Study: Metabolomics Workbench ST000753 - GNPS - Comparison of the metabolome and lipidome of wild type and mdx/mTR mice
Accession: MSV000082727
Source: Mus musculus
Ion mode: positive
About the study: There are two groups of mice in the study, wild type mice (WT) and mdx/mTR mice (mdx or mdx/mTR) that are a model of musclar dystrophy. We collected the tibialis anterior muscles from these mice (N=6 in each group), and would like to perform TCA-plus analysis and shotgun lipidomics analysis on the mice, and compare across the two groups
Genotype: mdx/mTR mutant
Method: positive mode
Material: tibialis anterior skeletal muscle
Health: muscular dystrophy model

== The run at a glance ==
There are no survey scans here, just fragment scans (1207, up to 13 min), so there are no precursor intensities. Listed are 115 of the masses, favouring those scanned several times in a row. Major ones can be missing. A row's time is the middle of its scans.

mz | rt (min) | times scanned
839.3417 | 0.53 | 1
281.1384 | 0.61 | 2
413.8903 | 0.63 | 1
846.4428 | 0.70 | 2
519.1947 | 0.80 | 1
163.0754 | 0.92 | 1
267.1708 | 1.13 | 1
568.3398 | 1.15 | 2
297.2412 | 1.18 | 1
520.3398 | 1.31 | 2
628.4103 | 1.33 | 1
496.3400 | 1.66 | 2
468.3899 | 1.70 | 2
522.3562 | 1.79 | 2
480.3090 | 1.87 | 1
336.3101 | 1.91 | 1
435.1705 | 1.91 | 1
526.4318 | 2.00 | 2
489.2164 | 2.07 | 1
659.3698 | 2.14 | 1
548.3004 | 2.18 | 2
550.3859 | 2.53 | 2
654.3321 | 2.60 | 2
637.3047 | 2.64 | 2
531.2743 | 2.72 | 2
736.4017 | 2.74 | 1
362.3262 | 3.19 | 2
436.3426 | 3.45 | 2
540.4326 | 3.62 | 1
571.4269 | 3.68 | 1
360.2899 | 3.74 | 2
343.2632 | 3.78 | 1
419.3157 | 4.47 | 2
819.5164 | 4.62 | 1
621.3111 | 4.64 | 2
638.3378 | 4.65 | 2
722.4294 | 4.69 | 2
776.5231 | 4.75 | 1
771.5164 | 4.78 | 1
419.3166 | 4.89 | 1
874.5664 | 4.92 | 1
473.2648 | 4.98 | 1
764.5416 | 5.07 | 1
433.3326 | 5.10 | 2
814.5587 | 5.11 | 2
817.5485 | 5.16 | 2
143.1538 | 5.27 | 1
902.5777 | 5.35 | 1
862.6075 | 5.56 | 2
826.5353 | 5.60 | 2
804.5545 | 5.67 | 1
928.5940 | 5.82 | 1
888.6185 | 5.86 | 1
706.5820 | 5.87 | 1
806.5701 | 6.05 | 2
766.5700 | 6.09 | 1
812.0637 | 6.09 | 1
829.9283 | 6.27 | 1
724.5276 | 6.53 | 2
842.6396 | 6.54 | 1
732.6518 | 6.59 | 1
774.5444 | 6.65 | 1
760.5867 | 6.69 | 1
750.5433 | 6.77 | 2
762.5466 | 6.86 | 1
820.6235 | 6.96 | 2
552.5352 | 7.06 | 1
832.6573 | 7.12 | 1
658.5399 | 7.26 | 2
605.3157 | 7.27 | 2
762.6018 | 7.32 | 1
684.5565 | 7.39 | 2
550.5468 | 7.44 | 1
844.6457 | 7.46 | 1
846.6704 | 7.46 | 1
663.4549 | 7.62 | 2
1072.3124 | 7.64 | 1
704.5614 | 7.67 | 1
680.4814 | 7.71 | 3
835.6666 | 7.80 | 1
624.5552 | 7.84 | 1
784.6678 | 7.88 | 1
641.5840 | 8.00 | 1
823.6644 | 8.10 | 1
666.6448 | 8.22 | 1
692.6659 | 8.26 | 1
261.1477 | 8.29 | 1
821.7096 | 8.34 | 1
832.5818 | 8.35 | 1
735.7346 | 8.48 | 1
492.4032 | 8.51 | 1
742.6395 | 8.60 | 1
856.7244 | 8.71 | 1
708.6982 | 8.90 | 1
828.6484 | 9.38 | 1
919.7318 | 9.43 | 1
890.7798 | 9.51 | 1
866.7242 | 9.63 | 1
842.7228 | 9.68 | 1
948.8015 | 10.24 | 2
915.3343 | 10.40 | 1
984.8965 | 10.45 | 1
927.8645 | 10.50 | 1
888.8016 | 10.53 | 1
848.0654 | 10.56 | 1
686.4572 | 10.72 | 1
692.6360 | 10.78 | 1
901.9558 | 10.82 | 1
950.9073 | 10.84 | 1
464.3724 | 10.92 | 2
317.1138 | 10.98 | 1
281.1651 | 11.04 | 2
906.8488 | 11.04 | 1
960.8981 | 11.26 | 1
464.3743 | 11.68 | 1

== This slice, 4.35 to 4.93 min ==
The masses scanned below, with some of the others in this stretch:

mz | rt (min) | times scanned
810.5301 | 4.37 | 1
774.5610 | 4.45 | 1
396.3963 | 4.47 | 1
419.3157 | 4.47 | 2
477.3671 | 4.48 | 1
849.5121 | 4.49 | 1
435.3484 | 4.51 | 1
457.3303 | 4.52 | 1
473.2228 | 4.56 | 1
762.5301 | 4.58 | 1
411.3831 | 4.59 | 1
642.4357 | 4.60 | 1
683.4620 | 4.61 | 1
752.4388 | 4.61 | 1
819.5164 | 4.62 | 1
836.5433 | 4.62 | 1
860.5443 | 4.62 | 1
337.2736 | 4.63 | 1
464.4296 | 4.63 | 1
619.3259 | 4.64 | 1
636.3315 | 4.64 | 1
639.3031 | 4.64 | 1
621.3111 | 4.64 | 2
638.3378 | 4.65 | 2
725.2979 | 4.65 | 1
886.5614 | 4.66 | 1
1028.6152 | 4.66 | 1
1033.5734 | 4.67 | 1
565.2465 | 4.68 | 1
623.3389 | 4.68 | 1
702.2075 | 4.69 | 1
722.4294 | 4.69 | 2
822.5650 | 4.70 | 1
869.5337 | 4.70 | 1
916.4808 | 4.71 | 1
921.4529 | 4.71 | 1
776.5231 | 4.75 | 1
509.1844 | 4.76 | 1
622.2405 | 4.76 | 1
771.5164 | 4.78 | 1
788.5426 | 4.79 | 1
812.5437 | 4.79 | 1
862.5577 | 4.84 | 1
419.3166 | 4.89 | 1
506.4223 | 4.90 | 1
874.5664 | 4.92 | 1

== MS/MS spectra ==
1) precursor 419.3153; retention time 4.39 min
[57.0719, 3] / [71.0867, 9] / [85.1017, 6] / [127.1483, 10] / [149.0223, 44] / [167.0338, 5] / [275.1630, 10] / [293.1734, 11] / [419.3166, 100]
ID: Likely Diisononyl phthalate, CC(C)CCCCCCOC(=O)c1ccccc1C(=O)OCCCCCCC(C)C or a close isomer (C26H42O4, [M+H]+).
Peak formulas, by exact mass: m/z 85.1017 C6H13+; m/z 127.1483 C9H19+; m/z 149.0223 C8H5O3+; m/z 167.0338 C8H7O4+; m/z 275.1630 C17H23O3+ loss of C9H20O; m/z 293.1734 C17H25O4+ loss of C9H18; m/z 419.3166 C26H43O4+ precursor

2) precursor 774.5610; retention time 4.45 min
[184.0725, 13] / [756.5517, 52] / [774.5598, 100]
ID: Likely the lipid PC 34:2;O (C42H80NO9P, [M+H]+).
Peak formulas, by exact mass: m/z 184.0725 C5H15NO4P+; m/z 756.5517 C42H79NO8P+ loss of H2O; m/z 774.5598 C42H81NO9P+ precursor

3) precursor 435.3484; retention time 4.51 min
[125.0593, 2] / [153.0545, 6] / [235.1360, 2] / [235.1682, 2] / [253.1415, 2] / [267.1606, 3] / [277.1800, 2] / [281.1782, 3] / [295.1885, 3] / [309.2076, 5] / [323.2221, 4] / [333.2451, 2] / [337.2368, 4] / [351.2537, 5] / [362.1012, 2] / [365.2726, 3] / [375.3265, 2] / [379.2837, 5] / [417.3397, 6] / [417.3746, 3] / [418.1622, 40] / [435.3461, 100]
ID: C27H47O4+; most likely C27H46O4 as [M+H]+. No structure assigned.

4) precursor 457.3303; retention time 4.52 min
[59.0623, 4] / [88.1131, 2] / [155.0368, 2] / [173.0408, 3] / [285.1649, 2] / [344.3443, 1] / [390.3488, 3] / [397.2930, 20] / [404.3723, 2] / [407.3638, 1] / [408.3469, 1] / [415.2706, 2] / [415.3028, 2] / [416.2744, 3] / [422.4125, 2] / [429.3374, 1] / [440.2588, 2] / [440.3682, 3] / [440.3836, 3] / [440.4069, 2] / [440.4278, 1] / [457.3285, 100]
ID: Elutes with scan 3, and the two masses fit one molecule, C27H46O4, as [M+H]+ there and [M+Na]+ here. That would make the ion C27H46NaO4+.

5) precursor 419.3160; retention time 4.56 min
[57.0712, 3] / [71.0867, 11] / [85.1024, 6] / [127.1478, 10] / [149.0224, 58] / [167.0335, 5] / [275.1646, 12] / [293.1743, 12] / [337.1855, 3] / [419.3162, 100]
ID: Likely Diisononyl phthalate, CC(C)CCCCCCOC(=O)c1ccccc1C(=O)OCCCCCCC(C)C or a close isomer (C26H42O4, [M+H]+).
Peak formulas, by exact mass: m/z 127.1478 C9H19+; m/z 149.0224 C8H5O3+; m/z 167.0335 C8H7O4+; m/z 275.1646 C17H23O3+ loss of C9H20O; m/z 293.1743 C17H25O4+ loss of C9H18; m/z 419.3162 C26H43O4+ precursor

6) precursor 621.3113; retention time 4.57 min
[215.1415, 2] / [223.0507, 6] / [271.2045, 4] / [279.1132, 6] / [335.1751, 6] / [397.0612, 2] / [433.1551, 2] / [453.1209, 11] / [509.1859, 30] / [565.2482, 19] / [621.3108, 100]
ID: C33H51O7P2+; most likely C33H50O7P2 as [M+H]+. No structure assigned.
Peak formulas, by exact mass: m/z 215.1415 C15H19O+; m/z 271.2045 C19H27O+; m/z 397.0612 C17H19O7P2+; m/z 433.1551 C19H31O7P2+ loss of C14H20; m/z 453.1209 C21H27O7P2+ loss of C12H24; m/z 509.1859 C25H35O7P2+ loss of C8H16; m/z 565.2482 C29H43O7P2+ loss of C4H8; m/z 621.3108 C33H51O7P2+ precursor

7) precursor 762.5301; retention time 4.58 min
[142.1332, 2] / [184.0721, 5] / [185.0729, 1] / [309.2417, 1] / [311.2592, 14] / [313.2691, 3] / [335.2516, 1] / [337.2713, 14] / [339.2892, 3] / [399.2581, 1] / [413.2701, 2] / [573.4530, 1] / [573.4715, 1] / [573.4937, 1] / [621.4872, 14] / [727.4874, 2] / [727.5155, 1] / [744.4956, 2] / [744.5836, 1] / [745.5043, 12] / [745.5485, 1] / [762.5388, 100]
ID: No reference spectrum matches. Formula: undetermined. Precursor loses NH3 to 745.5043. By mass alone: 142.1332 C7H16N3+.

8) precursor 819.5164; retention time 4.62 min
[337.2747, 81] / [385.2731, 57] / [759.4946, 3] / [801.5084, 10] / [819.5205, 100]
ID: Tentative composition C46H76O10P+.
Peak formulas, by exact mass: m/z 337.2747 C21H37O3+; m/z 759.4946 C44H72O8P+ loss of C2H4O2; m/z 801.5084 C46H74O9P+ loss of H2O; m/z 819.5205 C46H76O10P+ precursor

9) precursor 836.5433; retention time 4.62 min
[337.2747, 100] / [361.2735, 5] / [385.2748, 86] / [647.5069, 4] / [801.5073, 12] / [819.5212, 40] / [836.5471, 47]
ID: C46H79NO10P+; most likely C46H75O10P as [M+NH4]+. No structure assigned. Class: Glycerophospholipids.
Peak formulas, by exact mass: m/z 337.2747 C21H37O3+; m/z 361.2735 C23H37O3+; m/z 385.2748 C25H37O3+; m/z 801.5073 C46H74O9P+ loss of H2O + NH3; m/z 819.5212 C46H76O10P+ loss of NH3; m/z 836.5471 C46H79NO10P+ precursor

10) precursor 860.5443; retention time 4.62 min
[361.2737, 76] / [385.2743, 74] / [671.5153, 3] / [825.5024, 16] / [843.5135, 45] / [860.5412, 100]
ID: Tentative composition C48H79NO10P+.
Peak formulas, by exact mass: m/z 361.2737 C23H37O3+; m/z 385.2743 C25H37O3+; m/z 671.5153 C42H72O4P+ loss of C6H7NO6; m/z 825.5024 C48H74O9P+ loss of H2O + NH3; m/z 843.5135 C48H76O10P+ loss of NH3; m/z 860.5412 C48H79NO10P+ precursor

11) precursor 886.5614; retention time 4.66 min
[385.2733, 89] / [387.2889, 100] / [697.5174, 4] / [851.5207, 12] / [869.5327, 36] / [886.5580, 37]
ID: C50H81NO10P+; most likely C50H77O10P as [M+NH4]+. No structure assigned. Class: Glycerophospholipids.
Peak formulas, by exact mass: m/z 387.2889 C25H39O3+; m/z 851.5207 C50H76O9P+ loss of H2O + NH3; m/z 869.5327 C50H78O10P+ loss of NH3; m/z 886.5580 C50H81NO10P+ precursor

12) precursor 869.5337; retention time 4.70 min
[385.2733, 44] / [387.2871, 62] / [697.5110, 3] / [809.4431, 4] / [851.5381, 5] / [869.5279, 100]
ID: Appears at about the same time as scan 11, and the two masses fit one molecule, C50H77O10P, as [M+NH4]+ there and [M+H]+ here. The ion is then C50H78O10P+.
Peak formulas, by exact mass: m/z 387.2871 C25H39O3+; m/z 869.5279 C50H78O10P+ precursor

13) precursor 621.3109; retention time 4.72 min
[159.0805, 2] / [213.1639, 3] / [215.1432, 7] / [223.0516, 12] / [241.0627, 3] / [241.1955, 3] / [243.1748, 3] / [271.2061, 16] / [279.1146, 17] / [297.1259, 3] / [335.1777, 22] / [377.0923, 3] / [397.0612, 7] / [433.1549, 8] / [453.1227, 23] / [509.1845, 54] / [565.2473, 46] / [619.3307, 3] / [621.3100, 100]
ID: C33H51O7P2+; most likely C33H50O7P2 as [M+H]+. No structure assigned.
Peak formulas, by exact mass: m/z 159.0805 C11H11O+; m/z 213.1639 C16H21+; m/z 215.1432 C15H19O+; m/z 223.0516 C11H12O3P+; m/z 241.0627 C11H14O4P+; m/z 241.1955 C18H25+; m/z 243.1748 C17H23O+; m/z 271.2061 C19H27O+; m/z 279.1146 C15H20O3P+; m/z 377.0923 C15H23O7P2+; m/z 397.0612 C17H19O7P2+; m/z 433.1549 C19H31O7P2+ loss of C14H20; m/z 453.1227 C21H27O7P2+ loss of C12H24; m/z 509.1845 C25H35O7P2+ loss of C8H16; m/z 565.2473 C29H43O7P2+ loss of C4H8; m/z 621.3100 C33H51O7P2+ precursor

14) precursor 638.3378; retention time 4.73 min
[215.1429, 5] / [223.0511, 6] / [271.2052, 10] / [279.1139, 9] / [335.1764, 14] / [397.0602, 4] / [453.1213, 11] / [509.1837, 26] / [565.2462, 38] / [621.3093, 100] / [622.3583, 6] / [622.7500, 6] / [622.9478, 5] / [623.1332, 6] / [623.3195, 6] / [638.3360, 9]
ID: Elutes with scan 6, and together they fit one molecule, C33H50O7P2, as [M+H]+ there and [M+NH4]+ here. That would make the ion C33H54NO7P2+.
Chance of each structure for C33H50O7P2 [M+NH4]+: CC(C)(C)c1ccc(OP2OCC3(CO2)COP(=O)(Oc2ccc(C(C)(C)C)cc2C(C)(C)C)OC3)c(C(C)(C)C)c1, p=0.39; not listed, p=0.61
Peak formulas, by exact mass: m/z 215.1429 C15H19O+; m/z 223.0511 C11H12O3P+; m/z 271.2052 C19H27O+; m/z 279.1139 C15H20O3P+; m/z 397.0602 C17H19O7P2+; m/z 453.1213 C21H27O7P2+ loss of C12H27N; m/z 509.1837 C25H35O7P2+ loss of C8H19N; m/z 565.2462 C29H43O7P2+ loss of C4H11N; m/z 621.3093 C33H51O7P2+ loss of NH3; m/z 638.3360 C33H54NO7P2+ precursor

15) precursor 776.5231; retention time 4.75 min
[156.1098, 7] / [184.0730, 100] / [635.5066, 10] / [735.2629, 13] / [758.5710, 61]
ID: Tentative composition C44H75NO8P+. Class: Glycerophospholipids.
Peak formulas, by exact mass: m/z 184.0730 C5H15NO4P+; m/z 635.5066 C42H67O4+ loss of C2H8NO4P

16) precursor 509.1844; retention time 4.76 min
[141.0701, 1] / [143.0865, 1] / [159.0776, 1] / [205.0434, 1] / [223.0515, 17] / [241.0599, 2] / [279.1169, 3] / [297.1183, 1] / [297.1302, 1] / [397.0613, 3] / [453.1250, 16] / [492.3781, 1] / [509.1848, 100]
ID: Reads as metal adduct ion.

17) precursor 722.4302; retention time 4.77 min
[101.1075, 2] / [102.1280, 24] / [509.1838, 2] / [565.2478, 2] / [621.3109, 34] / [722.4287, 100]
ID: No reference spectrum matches. Formula: undetermined. By mass alone: 102.1280 C6H16N+, 101.1075 C5H13N2+.

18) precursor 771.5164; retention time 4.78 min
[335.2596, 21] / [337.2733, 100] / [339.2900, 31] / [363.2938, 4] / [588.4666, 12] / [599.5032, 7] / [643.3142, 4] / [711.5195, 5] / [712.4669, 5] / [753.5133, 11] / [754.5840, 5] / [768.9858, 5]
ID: C42H76O10P+; most likely C42H75O10P as [M+H]+. No structure assigned.
Peak formulas, by exact mass: m/z 335.2596 C21H35O3+; m/z 337.2733 C21H37O3+; m/z 339.2900 C21H39O3+; m/z 588.4666 C37H65O3P+•; m/z 599.5032 C39H67O4+ loss of C3H9O6P

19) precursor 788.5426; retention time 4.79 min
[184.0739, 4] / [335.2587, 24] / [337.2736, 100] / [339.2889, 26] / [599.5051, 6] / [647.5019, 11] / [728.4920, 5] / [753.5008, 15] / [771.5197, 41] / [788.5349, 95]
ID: Comes out with scan 18, and together they fit one molecule, C42H75O10P, as [M+H]+ there and [M+NH4]+ here. From this scan alone: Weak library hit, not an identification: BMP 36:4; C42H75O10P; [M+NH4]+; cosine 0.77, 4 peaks. Formula: undetermined.

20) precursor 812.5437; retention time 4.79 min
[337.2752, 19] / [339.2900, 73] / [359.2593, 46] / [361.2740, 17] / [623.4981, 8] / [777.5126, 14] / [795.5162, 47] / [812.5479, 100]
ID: Tentative composition C44H79NO10P+.
Peak formulas, by exact mass: m/z 337.2752 C21H37O3+; m/z 339.2900 C21H39O3+; m/z 359.2593 C23H35O3+; m/z 361.2740 C23H37O3+; m/z 795.5162 C44H76O10P+ loss of NH3; m/z 812.5479 C44H79NO10P+ precursor

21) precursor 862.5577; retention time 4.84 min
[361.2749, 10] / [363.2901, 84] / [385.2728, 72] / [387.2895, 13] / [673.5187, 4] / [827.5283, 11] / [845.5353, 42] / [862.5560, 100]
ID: Tentative composition C48H81NO10P+.
Peak formulas, by exact mass: m/z 361.2749 C23H37O3+; m/z 363.2901 C23H39O3+; m/z 387.2895 C25H39O3+; m/z 845.5353 C48H78O10P+ loss of NH3; m/z 862.5560 C48H81NO10P+ precursor

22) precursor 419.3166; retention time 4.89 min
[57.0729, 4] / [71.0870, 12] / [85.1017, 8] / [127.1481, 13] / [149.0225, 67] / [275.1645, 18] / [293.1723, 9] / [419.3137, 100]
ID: Likely Diisononyl phthalate, CC(C)CCCCCCOC(=O)c1ccccc1C(=O)OCCCCCCC(C)C or a close isomer (C26H42O4, [M+H]+). Class: Benzene and substituted derivatives.
Peak formulas, by exact mass: m/z 85.1017 C6H13+; m/z 127.1481 C9H19+; m/z 149.0225 C8H5O3+; m/z 275.1645 C17H23O3+ loss of C9H20O; m/z 419.3137 C26H43O4+ precursor

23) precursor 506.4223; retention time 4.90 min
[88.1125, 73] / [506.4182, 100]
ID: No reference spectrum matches. Ranked ion formulas (unconfirmed): C31H56NO4+, score 0.41. By mass alone: 88.1125 C5H14N+.

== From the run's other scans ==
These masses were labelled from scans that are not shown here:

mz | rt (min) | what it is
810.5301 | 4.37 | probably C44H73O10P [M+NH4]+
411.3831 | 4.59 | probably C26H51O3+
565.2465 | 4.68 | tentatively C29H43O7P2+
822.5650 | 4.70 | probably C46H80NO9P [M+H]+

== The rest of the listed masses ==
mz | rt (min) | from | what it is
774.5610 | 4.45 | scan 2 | likely PC 34:2;O, C42H80NO9P [M+H]+
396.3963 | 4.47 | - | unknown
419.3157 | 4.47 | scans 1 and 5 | likely Diisononyl phthalate or an isomer, C26H42O4 [M+H]+, usually a lab contaminant
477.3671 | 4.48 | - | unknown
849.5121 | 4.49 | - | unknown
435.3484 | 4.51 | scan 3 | probably C27H46O4 [M+H]+
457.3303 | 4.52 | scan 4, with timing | probably [M+Na]+ of the molecule that gives 435.3484 (C27H46O4)
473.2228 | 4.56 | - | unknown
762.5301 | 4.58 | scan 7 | unknown
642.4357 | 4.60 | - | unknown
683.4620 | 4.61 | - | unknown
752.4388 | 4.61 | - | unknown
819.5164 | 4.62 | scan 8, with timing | probably [M+H]+ of the molecule that gives 836.5433 (C46H75O10P)
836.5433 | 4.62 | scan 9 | probably C46H75O10P [M+NH4]+
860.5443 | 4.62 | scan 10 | tentatively C48H79NO10P+
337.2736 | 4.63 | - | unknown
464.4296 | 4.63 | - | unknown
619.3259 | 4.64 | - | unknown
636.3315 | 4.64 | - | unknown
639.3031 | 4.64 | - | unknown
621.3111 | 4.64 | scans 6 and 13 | probably C33H50O7P2 [M+H]+
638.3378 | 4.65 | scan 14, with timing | probably [M+NH4]+ of the molecule that gives 621.3111 (C33H50O7P2)
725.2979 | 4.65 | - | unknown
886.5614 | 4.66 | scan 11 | probably C50H77O10P [M+NH4]+
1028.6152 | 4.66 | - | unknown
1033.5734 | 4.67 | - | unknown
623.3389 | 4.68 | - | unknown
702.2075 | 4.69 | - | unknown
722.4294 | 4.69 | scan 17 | unknown
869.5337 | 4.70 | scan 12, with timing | probably [M+H]+ of the molecule that gives 886.5614 (C50H77O10P)
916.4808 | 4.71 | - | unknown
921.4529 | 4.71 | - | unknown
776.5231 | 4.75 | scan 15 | tentatively C44H75NO8P+
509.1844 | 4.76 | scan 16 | probably a metal adduct ion
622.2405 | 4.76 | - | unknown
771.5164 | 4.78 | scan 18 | probably C42H75O10P [M+H]+
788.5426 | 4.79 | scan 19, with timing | probably [M+NH4]+ of the molecule that gives 771.5164 (C42H75O10P)
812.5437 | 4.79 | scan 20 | tentatively C44H79NO10P+
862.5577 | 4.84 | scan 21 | tentatively C48H81NO10P+
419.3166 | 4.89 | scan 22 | likely Diisononyl phthalate or an isomer, C26H42O4 [M+H]+, usually a lab contaminant
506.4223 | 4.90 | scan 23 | unknown
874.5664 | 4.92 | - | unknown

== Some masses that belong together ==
- At 4.51 min, 2 masses probably come from one molecule, C27H46O4: 435.3484 [M+H]+ and 457.3303 [M+Na]+.
- At 4.62 min, 2 masses probably come from one molecule, C46H75O10P: 836.5433 [M+NH4]+ and 819.5164 [M+H]+.
- At 4.64 min, 2 masses probably come from one molecule, C33H50O7P2: 621.3111 [M+H]+ and 638.3378 [M+NH4]+.
- At 4.66 min, 2 masses probably come from one molecule, C50H77O10P: 886.5614 [M+NH4]+ and 869.5337 [M+H]+.
- At 4.78 min, 2 masses probably come from one molecule, C42H75O10P: 771.5164 [M+H]+ and 788.5426 [M+NH4]+.